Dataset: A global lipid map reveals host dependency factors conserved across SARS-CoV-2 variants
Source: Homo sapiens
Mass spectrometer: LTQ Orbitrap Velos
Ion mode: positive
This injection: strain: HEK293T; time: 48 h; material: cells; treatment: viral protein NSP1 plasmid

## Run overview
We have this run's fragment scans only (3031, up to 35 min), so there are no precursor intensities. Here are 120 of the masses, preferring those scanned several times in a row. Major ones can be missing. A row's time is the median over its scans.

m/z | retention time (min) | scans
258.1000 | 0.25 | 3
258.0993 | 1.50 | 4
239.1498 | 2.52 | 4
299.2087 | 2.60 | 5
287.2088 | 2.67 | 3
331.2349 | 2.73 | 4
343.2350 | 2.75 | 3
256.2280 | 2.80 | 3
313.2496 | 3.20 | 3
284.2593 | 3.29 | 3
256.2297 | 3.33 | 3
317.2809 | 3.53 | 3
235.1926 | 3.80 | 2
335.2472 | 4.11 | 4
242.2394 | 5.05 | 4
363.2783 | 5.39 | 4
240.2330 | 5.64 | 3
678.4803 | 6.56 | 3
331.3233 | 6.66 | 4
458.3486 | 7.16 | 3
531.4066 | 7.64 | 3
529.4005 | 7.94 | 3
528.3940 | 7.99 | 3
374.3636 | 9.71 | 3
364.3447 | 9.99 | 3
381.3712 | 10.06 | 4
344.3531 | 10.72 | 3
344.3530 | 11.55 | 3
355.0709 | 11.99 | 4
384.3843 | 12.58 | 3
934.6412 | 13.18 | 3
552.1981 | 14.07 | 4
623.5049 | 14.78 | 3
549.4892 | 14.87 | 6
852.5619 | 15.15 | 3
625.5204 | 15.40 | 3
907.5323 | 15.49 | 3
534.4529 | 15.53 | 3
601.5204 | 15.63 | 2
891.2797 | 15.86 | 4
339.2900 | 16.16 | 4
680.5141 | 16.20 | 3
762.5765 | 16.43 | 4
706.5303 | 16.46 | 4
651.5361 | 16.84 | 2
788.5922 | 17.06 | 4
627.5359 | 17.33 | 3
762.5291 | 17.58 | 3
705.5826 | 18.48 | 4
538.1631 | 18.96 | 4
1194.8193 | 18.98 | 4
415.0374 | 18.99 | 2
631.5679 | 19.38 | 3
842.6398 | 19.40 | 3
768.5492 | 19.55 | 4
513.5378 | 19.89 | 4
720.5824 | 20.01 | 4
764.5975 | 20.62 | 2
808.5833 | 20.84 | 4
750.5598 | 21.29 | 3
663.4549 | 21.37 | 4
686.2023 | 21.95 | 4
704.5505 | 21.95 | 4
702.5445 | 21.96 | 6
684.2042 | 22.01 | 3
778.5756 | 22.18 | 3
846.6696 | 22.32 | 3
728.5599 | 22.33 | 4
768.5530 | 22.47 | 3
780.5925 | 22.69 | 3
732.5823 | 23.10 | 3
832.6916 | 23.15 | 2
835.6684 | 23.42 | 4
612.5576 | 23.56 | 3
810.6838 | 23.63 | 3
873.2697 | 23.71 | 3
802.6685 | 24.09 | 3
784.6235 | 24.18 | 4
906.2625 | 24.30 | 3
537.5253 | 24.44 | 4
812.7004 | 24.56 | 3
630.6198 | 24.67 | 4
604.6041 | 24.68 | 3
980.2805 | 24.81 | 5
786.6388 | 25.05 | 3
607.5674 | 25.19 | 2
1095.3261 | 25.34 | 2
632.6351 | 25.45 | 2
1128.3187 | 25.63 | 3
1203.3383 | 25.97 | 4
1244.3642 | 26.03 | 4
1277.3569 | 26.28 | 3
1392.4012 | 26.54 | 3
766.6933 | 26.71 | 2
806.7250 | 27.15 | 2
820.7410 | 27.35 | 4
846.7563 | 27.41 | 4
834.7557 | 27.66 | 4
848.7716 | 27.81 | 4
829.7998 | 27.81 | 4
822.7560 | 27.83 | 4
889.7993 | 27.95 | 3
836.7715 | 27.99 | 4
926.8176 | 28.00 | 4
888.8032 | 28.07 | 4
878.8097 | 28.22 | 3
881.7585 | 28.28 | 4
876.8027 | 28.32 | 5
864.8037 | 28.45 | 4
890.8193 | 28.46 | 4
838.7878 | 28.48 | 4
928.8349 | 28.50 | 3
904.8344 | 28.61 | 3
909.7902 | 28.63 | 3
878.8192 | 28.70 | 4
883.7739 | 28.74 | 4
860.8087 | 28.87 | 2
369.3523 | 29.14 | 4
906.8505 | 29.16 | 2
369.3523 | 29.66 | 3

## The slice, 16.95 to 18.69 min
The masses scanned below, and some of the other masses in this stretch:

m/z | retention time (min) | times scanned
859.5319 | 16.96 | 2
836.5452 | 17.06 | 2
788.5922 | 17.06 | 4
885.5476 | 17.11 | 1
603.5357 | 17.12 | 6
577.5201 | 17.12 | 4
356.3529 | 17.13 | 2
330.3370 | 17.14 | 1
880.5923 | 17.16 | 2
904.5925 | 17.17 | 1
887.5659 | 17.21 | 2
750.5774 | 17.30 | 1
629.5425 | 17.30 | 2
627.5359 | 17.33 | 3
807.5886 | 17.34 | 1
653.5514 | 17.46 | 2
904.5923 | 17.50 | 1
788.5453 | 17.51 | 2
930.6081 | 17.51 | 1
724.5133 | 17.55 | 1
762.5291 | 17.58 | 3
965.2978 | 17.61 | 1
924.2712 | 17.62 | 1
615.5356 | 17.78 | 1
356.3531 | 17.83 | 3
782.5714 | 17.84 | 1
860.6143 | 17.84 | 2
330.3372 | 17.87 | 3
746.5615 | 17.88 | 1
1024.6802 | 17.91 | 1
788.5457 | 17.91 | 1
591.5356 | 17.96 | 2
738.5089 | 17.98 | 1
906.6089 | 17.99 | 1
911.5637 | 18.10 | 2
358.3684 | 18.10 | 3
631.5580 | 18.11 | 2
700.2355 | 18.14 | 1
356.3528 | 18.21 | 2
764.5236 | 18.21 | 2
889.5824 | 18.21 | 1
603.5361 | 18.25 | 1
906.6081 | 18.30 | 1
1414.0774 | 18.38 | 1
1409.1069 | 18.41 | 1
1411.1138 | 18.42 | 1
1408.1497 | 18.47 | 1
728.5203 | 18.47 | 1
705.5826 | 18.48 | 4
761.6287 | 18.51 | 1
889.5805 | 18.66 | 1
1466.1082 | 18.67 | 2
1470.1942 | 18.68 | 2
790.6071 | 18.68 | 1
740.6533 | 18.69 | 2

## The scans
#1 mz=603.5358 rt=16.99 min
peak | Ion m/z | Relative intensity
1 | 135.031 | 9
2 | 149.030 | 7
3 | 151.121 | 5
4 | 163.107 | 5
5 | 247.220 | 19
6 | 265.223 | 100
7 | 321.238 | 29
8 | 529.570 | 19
Best ion formula, uncertain: C39H71O4+. Some main peaks are unassigned, so the spectrum may be mixed.

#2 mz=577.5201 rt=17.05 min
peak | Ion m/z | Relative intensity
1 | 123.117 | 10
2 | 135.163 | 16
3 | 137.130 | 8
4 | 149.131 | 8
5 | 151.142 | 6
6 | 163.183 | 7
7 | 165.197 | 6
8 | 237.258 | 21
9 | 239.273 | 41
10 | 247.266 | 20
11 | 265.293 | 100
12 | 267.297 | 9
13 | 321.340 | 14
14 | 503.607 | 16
Best ion formula, uncertain: C37H69O4+. Some main peaks are unassigned, so the spectrum may be mixed.

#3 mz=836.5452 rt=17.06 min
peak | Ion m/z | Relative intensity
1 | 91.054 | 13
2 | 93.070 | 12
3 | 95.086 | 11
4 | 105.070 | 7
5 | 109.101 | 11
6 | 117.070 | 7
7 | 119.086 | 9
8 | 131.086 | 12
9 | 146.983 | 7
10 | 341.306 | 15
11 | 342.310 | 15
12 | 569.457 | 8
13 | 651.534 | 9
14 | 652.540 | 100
Composition C46H79NO10P+; not identified further.

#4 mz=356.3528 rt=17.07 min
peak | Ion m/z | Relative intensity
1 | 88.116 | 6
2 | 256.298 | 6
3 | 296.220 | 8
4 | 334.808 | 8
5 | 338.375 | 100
Composition C22H46NO2+; not identified further. Some main peaks are unassigned, so the spectrum may be mixed.

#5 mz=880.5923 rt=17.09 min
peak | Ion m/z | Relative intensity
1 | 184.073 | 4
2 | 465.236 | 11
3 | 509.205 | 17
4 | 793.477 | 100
Best ion formula, uncertain: C45H87NO13P+. A better scan would help confirm this.

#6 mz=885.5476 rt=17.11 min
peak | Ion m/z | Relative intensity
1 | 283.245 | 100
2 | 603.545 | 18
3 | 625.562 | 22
Best ion formula, uncertain: C45H83NaO13P+. A better scan would help confirm this. Some main peaks are unassigned, so the spectrum may be mixed.

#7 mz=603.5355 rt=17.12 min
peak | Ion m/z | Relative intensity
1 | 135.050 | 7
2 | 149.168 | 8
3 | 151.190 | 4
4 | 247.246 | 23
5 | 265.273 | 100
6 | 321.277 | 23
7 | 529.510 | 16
Best ion formula, uncertain: C39H71O4+. Some main peaks are unassigned, so the spectrum may be mixed.

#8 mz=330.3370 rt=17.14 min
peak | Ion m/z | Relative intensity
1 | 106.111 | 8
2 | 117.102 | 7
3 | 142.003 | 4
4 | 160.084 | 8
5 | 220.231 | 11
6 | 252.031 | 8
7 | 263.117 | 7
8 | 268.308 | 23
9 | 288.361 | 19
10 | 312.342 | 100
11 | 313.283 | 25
Best ion formula, uncertain: C20H44NO2+. Some main peaks are unassigned, so the spectrum may be mixed.

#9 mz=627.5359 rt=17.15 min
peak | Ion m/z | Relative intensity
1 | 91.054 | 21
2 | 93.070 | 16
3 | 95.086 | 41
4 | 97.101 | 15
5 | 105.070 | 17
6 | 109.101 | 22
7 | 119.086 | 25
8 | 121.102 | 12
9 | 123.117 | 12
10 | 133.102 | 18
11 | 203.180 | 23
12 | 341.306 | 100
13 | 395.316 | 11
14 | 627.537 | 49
Best ion formula, uncertain: C41H71O4+.
Peak assignments: 91.054: C7H7+; 93.070: C7H9+; 95.086: C7H11+; 97.101: C7H13+; 105.070: C8H9+; 109.101: C8H13+; 119.086: C9H11+; 121.102: C9H13+; 123.117: C9H15+; 133.102: C10H13+; 203.180: C15H23+; 341.306: C21H41O3+; 395.316: C24H43O4+; 627.537: precursor

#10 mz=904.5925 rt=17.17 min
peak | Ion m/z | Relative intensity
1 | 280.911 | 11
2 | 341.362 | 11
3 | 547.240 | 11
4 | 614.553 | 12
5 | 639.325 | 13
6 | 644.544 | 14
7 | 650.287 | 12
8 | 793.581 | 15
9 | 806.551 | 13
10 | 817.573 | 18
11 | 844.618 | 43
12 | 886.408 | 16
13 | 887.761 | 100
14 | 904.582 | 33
Best ion formula, uncertain: C47H87NO13P+.

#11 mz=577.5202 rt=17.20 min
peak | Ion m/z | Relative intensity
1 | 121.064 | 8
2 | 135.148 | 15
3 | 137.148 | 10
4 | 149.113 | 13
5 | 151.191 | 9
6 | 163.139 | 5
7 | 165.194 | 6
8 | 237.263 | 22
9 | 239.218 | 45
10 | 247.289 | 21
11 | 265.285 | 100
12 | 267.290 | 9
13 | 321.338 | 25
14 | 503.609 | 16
Best ion formula, uncertain: C37H69O4+. A better scan would help confirm this. Some main peaks are unassigned, so the spectrum may be mixed.

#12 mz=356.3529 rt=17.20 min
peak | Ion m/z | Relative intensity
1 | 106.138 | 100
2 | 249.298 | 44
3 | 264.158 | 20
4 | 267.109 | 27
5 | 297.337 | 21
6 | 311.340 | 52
Composition C22H46NO2+; not identified further. Some main peaks are unassigned, so the spectrum may be mixed.

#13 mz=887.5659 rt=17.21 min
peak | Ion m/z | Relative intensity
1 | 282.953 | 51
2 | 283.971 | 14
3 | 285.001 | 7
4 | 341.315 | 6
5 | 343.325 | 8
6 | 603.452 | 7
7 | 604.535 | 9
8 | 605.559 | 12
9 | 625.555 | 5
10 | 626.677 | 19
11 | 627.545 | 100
Best ion formula, uncertain: C47H84O13P+. A better scan would help confirm this.

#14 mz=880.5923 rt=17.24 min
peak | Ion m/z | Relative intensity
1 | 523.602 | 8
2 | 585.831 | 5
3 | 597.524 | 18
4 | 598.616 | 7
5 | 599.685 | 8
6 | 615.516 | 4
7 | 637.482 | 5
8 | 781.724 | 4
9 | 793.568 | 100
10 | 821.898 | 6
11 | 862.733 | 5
Best ion formula, uncertain: C45H87NO13P+.

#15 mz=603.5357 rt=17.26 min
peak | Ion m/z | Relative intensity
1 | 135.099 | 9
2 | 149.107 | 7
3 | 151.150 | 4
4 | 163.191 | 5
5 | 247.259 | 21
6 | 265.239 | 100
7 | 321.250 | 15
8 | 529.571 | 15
Composition C39H71O4+; not identified further. A better scan would help confirm this. Some main peaks are unassigned, so the spectrum may be mixed.

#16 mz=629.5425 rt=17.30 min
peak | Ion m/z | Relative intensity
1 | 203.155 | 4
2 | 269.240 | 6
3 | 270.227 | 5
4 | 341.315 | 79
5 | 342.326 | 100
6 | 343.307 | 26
Best ion formula, uncertain: C41H71O4+. What was isolated is the M+2 isotope of that ion.

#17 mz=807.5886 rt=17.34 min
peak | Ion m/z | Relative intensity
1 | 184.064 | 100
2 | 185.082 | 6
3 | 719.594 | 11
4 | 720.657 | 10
Likely the lipid PC 34:2;O2 (C42H80NO10P, [M+NH4]+). A better scan would help confirm this.
Peak assignments: 184.064: C11H8N2O+•; 185.082: C9H13O4+; 719.594: C41H84O7P+

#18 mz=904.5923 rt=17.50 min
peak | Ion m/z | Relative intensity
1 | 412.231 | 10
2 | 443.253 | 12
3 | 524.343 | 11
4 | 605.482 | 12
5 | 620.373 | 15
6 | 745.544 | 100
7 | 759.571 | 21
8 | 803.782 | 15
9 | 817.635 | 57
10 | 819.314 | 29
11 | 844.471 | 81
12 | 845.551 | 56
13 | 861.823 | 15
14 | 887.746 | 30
Best ion formula, uncertain: C47H87NO13P+.

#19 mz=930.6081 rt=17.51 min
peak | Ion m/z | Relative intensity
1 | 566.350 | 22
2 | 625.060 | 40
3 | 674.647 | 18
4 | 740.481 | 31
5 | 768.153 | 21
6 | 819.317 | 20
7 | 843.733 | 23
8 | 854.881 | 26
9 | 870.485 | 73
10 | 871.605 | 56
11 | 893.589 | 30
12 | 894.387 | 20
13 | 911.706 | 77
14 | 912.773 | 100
Best ion formula, uncertain: C49H89NO13P+.

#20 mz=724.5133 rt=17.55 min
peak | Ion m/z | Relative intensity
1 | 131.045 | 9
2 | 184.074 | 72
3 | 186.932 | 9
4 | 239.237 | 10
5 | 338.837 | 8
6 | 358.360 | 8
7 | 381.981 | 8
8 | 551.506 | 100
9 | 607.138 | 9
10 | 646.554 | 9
Best ion formula, uncertain: C37H75NO10P+.
Peak assignments: 184.074: C5H15NO4P+; 239.237: C16H31O+; 551.506: C35H67O4+

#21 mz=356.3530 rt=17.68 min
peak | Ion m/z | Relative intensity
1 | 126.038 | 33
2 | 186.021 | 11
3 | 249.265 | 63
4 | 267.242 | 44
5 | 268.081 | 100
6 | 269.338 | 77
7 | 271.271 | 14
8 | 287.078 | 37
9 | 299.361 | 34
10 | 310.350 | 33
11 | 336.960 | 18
Best ion formula, uncertain: C22H46NO2+. Some main peaks are unassigned, so the spectrum may be mixed.

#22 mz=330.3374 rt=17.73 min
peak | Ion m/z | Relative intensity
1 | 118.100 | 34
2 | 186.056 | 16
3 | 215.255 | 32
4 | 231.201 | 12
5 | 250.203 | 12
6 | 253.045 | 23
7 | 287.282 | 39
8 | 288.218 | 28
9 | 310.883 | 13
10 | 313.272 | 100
Composition C20H44NO2+; not identified further. Some main peaks are unassigned, so the spectrum may be mixed.

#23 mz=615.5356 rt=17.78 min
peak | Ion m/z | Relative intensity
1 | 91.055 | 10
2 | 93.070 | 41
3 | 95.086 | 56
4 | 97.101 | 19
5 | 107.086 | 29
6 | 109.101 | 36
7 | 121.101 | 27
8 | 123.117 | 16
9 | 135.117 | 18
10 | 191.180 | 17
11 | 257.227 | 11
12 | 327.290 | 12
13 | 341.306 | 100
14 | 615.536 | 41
Best ion formula, uncertain: C40H71O4+. Likely class: Glycerolipids.
Peak assignments: 91.055: C7H7+; 93.070: C7H9+; 95.086: C7H11+; 97.101: C7H13+; 107.086: C8H11+; 109.101: C8H13+; 121.101: C9H13+; 123.117: C9H15+; 135.117: C10H15+; 191.180: C14H23+; 257.227: C19H29+; 327.290: C20H39O3+; 341.306: C21H41O3+; 615.536: precursor

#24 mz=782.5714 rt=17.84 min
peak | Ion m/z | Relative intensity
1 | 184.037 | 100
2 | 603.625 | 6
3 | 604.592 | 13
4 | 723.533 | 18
Likely the lipid PC 36:4 (C44H80NO8P, [M+H]+).
Peak assignments: 184.037: C4H11NO5P+; 723.533: C42H76O7P+

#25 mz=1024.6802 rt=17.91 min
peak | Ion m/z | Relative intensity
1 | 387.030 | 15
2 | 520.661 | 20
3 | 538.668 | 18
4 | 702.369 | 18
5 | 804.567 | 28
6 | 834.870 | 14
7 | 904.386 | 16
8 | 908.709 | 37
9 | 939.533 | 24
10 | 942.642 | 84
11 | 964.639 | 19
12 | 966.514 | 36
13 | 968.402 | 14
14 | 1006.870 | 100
Best ion formula, uncertain: C52H98NO18+. A better scan would help confirm this.

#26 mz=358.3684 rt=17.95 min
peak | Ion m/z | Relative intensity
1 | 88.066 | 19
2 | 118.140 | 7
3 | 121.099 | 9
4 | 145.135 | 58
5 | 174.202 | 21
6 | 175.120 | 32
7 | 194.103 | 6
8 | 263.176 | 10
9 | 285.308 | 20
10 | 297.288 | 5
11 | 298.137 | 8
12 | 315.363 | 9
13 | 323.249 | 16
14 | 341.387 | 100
Best ion formula, uncertain: C22H48NO2+. Some main peaks are unassigned, so the spectrum may be mixed.

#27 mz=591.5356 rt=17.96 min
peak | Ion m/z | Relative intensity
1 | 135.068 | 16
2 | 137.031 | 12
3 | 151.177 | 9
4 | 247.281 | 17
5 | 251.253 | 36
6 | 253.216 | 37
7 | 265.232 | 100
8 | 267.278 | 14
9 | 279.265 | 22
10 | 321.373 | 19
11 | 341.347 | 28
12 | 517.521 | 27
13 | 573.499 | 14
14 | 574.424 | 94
Best ion formula, uncertain: C38H71O4+. Some main peaks are unassigned, so the spectrum may be mixed.

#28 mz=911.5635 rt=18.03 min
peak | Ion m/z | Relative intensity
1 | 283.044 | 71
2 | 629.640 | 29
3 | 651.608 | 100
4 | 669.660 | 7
Likely formula C47H85O13P ([M+Na]+, ion C47H85NaO13P+). A better scan would help confirm this.

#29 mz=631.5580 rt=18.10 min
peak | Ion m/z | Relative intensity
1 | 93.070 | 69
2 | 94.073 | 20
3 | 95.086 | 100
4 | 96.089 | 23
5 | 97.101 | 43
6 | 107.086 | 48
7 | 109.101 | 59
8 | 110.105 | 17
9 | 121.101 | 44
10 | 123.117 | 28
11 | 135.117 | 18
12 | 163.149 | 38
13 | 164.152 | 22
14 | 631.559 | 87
Small ions: 163.149 C12H19+, 135.117 C10H15+, 123.117 C9H15+, 121.101 C9H13+, 109.101 C8H13+, 107.086 C8H11+, 97.101 C7H13+, 95.086 C7H11+, 93.070 C7H9+. Tentative formulas, best first: C43H71N2O+, score 0.12. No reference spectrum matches.

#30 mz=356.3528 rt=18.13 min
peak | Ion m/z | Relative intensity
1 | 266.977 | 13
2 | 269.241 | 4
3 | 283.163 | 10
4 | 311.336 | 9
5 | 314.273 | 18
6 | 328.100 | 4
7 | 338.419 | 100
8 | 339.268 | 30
Best ion formula, uncertain: C22H46NO2+. Some main peaks are unassigned, so the spectrum may be mixed.

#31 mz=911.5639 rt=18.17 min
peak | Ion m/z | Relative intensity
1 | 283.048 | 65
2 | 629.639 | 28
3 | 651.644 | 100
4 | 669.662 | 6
Likely formula C47H85O13P ([M+Na]+, ion C47H85NaO13P+). A better scan would help confirm this.

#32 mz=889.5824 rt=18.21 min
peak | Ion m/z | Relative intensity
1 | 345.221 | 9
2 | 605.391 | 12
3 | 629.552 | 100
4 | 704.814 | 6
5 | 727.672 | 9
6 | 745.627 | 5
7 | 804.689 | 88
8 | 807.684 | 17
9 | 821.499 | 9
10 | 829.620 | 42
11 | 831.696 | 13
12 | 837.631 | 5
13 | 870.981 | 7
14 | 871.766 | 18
A weak lead: PI 38:3, C47H85O13P, [M+H]+.

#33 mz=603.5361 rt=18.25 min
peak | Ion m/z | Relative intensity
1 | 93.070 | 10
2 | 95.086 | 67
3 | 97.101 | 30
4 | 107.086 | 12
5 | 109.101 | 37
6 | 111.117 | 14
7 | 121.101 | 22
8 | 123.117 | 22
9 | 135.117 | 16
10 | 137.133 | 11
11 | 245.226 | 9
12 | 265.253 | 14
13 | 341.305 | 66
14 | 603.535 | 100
Likely formula C39H72O5 ([M+H-H2O]+, ion C39H71O4+). Likely class: Glycerolipids.
Peak assignments: 93.070: C7H9+; 95.086: C7H11+; 97.101: C7H13+; 107.086: C8H11+; 109.101: C8H13+; 111.117: C8H15+; 121.101: C9H13+; 123.117: C9H15+; 135.117: C10H15+; 137.133: C10H17+; 245.226: C18H29+; 265.253: C18H33O+; 341.305: C21H41O3+; 603.535: precursor

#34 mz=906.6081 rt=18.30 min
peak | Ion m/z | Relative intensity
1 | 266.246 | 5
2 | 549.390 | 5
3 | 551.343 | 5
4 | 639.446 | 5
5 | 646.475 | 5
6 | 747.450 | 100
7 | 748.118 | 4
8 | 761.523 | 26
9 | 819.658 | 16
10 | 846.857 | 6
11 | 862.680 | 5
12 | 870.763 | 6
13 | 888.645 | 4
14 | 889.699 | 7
Best ion formula, uncertain: C47H89NO13P+.

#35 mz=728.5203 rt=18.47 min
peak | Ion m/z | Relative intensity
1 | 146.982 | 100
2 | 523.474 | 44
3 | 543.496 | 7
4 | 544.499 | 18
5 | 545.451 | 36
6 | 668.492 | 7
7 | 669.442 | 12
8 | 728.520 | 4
Likely formula C38H76NO8P ([M+Na]+, ion C38H76NNaO8P+). Likely class: Glycerophospholipids.
Peak assignments: 146.982: C2H5NaO4P+; 523.474: C33H63O4+; 728.520: precursor

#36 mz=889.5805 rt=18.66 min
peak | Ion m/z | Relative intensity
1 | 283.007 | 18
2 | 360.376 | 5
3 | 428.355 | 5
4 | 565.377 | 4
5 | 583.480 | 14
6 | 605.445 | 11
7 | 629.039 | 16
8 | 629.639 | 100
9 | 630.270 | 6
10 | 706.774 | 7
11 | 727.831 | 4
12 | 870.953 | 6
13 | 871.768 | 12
Best ion formula, uncertain: C47H86O13P+. A better scan would help confirm this. Some main peaks are unassigned, so the spectrum may be mixed.

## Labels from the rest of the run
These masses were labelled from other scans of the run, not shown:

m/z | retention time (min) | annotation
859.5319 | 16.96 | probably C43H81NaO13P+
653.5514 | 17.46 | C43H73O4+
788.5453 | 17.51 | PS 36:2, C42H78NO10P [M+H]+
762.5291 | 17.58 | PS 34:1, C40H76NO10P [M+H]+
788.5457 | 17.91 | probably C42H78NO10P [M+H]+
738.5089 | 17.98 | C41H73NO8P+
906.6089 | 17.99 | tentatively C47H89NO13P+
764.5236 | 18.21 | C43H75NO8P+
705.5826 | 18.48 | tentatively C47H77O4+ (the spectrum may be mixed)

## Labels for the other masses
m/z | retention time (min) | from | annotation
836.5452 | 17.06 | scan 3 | probably C46H79NO10P+
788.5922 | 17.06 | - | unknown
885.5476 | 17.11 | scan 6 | tentatively C45H83NaO13P+ (the spectrum may be mixed)
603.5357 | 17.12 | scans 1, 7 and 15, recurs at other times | tentatively C39H71O4+ (the spectrum may be mixed) (perhaps background, or a peak's tail)
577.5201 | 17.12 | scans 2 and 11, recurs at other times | tentatively C37H69O4+ (the spectrum may be mixed) (perhaps background, or a peak's tail)
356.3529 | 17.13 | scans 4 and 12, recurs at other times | probably C22H46NO2+ (the spectrum may be mixed) (perhaps background, or a peak's tail)
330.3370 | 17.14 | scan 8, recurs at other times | tentatively C20H44NO2+ (the spectrum may be mixed) (perhaps background, or a peak's tail)
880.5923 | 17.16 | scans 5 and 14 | tentatively C45H87NO13P+
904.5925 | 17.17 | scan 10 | tentatively C47H87NO13P+
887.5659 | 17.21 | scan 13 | tentatively C47H84O13P+
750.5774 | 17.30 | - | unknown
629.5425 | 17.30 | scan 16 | perhaps an isotope peak of C41H71O4+
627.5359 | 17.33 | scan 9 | tentatively C41H71O4+
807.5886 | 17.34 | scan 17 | likely PC 34:2;O2, C42H80NO10P [M+NH4]+
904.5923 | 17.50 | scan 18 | tentatively C47H87NO13P+
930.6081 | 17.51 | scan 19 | tentatively C49H89NO13P+
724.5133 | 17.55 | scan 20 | tentatively C37H75NO10P+
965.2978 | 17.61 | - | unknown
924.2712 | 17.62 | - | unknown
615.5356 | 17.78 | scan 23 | tentatively C40H71O4+
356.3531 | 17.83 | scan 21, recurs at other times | tentatively C22H46NO2+ (the spectrum may be mixed) (perhaps background, or a peak's tail)
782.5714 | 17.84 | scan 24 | likely PC 36:4, C44H80NO8P [M+H]+
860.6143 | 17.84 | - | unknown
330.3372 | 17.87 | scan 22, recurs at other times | probably C20H44NO2+ (the spectrum may be mixed) (perhaps background, or a peak's tail)
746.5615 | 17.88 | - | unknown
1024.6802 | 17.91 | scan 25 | tentatively C52H98NO18+
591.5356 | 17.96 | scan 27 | tentatively C38H71O4+ (the spectrum may be mixed)
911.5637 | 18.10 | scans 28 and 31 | probably C47H85O13P [M+Na]+
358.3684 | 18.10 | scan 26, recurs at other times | tentatively C22H48NO2+ (the spectrum may be mixed) (perhaps background, or a peak's tail)
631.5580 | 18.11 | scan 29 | unknown
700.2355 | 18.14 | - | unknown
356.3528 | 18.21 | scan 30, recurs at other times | tentatively C22H46NO2+ (the spectrum may be mixed) (perhaps background, or a peak's tail)
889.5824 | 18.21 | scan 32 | tentatively PI 38:3, C47H85O13P [M+H]+
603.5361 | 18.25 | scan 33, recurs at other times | probably C39H72O5 [M+H-H2O]+ (perhaps background, or a peak's tail)
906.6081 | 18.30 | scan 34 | tentatively C47H89NO13P+
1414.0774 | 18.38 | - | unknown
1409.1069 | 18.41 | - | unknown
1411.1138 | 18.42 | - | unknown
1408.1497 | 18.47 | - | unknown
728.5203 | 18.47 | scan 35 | probably C38H76NO8P [M+Na]+
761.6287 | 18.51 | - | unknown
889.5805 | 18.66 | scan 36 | tentatively C47H86O13P+ (the spectrum may be mixed)
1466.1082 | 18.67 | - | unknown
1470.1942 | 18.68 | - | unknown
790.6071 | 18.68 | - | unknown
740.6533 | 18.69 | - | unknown